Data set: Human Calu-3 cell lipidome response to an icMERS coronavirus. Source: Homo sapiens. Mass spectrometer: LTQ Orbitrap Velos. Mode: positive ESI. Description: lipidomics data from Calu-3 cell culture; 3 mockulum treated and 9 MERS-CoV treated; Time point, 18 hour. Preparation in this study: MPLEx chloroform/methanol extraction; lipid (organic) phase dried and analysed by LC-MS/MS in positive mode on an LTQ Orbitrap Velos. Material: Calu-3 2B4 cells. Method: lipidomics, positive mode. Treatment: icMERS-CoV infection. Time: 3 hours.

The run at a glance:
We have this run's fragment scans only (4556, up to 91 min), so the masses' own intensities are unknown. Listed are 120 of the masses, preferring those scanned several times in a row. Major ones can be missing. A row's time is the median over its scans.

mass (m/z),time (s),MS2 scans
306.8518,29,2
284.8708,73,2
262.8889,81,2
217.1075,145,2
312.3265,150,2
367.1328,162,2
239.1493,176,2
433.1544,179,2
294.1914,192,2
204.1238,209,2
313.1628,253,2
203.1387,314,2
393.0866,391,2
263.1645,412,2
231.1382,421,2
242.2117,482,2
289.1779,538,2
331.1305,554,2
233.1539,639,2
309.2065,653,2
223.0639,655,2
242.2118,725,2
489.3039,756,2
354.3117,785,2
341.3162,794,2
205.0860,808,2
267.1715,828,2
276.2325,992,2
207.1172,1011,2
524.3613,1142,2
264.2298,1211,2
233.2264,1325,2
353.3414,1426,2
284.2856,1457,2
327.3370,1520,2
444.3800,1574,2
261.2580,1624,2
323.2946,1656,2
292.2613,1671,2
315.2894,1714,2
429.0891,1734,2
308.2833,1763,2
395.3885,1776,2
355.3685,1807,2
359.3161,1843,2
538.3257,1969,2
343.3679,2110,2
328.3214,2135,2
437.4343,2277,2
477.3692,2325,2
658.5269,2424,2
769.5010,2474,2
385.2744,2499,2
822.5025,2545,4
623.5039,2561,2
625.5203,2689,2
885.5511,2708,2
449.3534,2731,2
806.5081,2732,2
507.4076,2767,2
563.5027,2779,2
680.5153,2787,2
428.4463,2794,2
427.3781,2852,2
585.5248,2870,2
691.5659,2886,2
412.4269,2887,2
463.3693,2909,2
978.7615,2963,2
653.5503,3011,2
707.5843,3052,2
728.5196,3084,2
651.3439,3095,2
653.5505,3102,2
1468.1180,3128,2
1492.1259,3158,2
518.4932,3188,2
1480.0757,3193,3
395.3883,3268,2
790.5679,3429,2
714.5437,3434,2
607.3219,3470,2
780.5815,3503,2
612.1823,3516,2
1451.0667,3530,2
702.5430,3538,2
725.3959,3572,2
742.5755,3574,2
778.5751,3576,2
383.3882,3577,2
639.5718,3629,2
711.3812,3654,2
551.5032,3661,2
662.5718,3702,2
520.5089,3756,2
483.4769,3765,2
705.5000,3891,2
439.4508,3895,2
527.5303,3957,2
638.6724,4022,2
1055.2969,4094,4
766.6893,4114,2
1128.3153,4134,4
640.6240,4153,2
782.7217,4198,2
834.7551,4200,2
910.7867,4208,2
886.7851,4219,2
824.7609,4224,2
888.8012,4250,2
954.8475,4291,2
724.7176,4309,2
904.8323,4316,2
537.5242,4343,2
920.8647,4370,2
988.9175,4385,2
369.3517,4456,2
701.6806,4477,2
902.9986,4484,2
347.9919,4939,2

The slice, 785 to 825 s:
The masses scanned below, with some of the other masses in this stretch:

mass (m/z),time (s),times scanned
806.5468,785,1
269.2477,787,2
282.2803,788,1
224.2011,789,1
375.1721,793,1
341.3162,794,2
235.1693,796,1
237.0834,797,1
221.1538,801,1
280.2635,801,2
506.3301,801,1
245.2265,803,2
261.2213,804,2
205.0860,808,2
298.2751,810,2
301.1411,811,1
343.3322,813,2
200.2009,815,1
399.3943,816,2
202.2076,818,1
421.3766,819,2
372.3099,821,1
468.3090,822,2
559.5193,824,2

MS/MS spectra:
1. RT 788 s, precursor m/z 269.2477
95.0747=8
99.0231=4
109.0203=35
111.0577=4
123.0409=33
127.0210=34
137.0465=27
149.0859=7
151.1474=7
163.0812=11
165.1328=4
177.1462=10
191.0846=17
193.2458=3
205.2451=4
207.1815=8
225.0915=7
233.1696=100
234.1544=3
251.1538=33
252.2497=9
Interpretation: Ion formula C17H33O2+; adduct and structure open. A better scan would help confirm this. Some main peaks are unassigned, so the spectrum may be mixed.

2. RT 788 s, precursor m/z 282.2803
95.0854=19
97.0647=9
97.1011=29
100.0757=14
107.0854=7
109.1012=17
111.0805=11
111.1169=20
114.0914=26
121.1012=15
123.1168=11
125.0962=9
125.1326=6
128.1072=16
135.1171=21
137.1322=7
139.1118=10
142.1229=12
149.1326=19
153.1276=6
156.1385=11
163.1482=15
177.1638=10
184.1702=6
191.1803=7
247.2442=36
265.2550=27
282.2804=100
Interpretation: Ion formula C18H36NO+; adduct and structure open. Class: Fatty Acyls.
Peak formulas, by exact mass: 282.2804 C18H36NO+ (precursor); 184.1702 C11H22NO+ loss of C7H14; 156.1385 C9H18NO+ loss of C9H18; 153.1276 C10H17O+ loss of C8H19N; 149.1326 C11H17+; 142.1229 C8H16NO+ loss of C10H20; 139.1118 C9H15O+ loss of C9H21N; 137.1322 C10H17+ loss of C8H19NO; 135.1171 C10H15+; 128.1072 C7H14NO+ loss of C11H22; 125.1326 C9H17+ loss of C9H19NO; 125.0962 C8H13O+ loss of C10H23N; 123.1168 C9H15+ loss of C9H21NO; 121.1012 C9H13+; 114.0914 C6H12NO+ loss of C12H24; 111.1169 C8H15+ loss of C10H21NO; 111.0805 C7H11O+ loss of C11H25N; 109.1012 C8H13+ loss of C10H23NO; 107.0854 C8H11+; 100.0757 C5H10NO+ loss of C13H26; 97.1011 C7H13+ loss of C11H23NO; 97.0647 C6H9O+ loss of C12H27N; 95.0854 C7H11+ loss of C11H25NO

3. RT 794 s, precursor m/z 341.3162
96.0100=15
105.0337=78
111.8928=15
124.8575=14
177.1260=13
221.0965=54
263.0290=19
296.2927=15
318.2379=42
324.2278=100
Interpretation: Ion formula probably C20H41N2O2+. A better scan would help confirm this.

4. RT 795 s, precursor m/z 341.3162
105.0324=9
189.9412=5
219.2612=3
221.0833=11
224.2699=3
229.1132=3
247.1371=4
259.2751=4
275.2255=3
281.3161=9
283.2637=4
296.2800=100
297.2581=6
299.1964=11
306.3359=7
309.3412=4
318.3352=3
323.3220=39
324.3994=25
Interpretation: Ion formula probably C20H41N2O2+. A better scan would help confirm this.

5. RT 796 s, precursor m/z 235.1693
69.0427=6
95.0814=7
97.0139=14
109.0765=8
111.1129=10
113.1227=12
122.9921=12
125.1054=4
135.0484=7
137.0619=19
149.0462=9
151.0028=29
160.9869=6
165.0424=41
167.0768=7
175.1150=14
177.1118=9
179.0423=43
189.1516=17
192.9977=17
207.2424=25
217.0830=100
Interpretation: Ion formula C15H23O2+; adduct and structure open. A better scan would help confirm this. Some main peaks are unassigned, so the spectrum may be mixed.

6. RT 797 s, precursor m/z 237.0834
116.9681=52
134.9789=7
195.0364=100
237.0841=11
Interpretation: Reads as inorganic or metal-containing ion.

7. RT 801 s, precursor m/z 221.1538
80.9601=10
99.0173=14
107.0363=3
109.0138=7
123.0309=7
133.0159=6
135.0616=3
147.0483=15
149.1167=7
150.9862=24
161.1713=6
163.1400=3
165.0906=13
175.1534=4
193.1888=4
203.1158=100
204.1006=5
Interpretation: Ion formula probably C14H21O2+. Some main peaks are unassigned, so the spectrum may be mixed.

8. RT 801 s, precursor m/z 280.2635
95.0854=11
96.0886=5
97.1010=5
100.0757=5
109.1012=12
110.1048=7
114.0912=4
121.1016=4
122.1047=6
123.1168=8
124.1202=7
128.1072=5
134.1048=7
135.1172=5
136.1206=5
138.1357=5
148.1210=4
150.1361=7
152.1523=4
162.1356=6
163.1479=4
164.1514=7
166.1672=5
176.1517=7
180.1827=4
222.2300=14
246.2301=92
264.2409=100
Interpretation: Ion formula C18H34NO+; adduct and structure open. A better scan would help confirm this. Some main peaks are unassigned, so the spectrum may be mixed.

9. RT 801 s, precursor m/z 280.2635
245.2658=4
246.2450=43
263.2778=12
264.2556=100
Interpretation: Ion formula probably C18H34NO+. A better scan would help confirm this. Some main peaks are unassigned, so the spectrum may be mixed.

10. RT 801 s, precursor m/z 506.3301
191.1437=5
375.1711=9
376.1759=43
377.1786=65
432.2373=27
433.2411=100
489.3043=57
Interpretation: Losses from the precursor: NH3 to 489.3043. Formula candidates: C23H49NNaO9+ 0.51; C29H48NO4S+ 0.48. Top candidate: [M+Na]+ of C23H49NO9. Under C23H49NNaO9+: assigned ions: 489.3043 C23H46NaO9+, 433.2411 C19H38NaO9+, 377.1786 C15H30NaO9+, 191.1437 C13H19O+.

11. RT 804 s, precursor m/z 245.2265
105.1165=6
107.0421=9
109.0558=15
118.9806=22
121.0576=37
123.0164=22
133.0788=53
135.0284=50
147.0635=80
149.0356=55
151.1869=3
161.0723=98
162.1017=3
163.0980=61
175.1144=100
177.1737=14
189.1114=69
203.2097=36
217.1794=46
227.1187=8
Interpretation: Ion formula C18H29+; adduct and structure open. A better scan would help confirm this. Some main peaks are unassigned, so the spectrum may be mixed.

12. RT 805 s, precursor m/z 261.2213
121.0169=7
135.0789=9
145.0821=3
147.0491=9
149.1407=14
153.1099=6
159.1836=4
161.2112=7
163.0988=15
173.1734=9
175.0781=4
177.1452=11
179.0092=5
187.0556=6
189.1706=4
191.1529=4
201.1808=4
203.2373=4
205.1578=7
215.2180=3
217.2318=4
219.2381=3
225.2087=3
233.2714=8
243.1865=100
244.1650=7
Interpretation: Ion formula C18H29O+; adduct and structure open. A better scan would help confirm this. Some main peaks are unassigned, so the spectrum may be mixed.

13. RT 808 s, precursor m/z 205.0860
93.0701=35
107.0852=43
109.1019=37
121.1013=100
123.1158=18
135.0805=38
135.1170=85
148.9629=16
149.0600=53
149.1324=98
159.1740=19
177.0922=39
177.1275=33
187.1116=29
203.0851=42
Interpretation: Ion formula probably C12H13O3+.

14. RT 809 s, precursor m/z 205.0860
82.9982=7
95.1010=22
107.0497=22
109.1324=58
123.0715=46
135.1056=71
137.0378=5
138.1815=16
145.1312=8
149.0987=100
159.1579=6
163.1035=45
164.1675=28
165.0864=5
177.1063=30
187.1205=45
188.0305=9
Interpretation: Ion formula C12H13O3+; adduct and structure open. A better scan would help confirm this. Some main peaks are unassigned, so the spectrum may be mixed.

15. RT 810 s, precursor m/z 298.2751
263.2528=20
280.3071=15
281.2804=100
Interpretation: Ion formula probably C18H36NO2+. A better scan would help confirm this. Some main peaks are unassigned, so the spectrum may be mixed.

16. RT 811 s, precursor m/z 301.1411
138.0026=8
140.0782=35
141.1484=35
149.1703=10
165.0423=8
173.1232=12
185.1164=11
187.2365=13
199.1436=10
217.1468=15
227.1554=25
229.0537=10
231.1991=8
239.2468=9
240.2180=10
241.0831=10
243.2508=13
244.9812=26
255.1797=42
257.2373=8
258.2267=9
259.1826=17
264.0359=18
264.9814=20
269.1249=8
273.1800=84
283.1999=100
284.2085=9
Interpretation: Ion formula probably C16H22NaO4+.

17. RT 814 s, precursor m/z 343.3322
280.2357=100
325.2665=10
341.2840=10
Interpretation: Ion formula probably C20H43N2O2+. A better scan would help confirm this. Some main peaks are unassigned, so the spectrum may be mixed.

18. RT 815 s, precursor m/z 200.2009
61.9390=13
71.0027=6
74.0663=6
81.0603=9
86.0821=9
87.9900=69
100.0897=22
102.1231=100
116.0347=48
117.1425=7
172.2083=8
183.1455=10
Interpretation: Ion formula probably C12H26NO+. Some main peaks are unassigned, so the spectrum may be mixed.

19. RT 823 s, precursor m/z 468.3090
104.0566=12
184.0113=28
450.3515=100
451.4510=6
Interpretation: Ion formula probably C22H47NO7P+. A better scan would help confirm this. Some main peaks are unassigned, so the spectrum may be mixed.

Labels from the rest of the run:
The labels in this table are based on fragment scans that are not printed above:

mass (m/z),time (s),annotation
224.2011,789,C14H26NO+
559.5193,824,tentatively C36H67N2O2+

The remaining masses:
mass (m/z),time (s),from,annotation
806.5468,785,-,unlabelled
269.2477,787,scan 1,probably C17H33O2+ (the spectrum may be mixed)
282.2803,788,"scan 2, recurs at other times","C18H36NO+ (perhaps background, or a peak's tail)"
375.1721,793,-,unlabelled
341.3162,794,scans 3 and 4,tentatively C20H41N2O2+
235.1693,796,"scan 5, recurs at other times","probably C15H23O2+ (the spectrum may be mixed) (perhaps background, or a peak's tail)"
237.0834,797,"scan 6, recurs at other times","probably an inorganic or metal-containing ion (perhaps background, or a peak's tail)"
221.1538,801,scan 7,tentatively C14H21O2+ (the spectrum may be mixed)
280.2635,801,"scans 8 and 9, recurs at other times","probably C18H34NO+ (the spectrum may be mixed) (perhaps background, or a peak's tail)"
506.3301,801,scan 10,unlabelled
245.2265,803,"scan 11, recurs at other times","probably C18H29+ (the spectrum may be mixed) (perhaps background, or a peak's tail)"
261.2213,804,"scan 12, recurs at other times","probably C18H29O+ (the spectrum may be mixed) (perhaps background, or a peak's tail)"
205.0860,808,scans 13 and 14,tentatively C12H13O3+
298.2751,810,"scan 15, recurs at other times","tentatively C18H36NO2+ (the spectrum may be mixed) (perhaps background, or a peak's tail)"
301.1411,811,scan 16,tentatively C16H22NaO4+
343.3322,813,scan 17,tentatively C20H43N2O2+ (the spectrum may be mixed)
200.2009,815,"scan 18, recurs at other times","tentatively C12H26NO+ (the spectrum may be mixed) (perhaps background, or a peak's tail)"
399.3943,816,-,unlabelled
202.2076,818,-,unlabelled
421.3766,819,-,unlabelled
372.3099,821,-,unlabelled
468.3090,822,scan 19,tentatively C22H47NO7P+ (the spectrum may be mixed)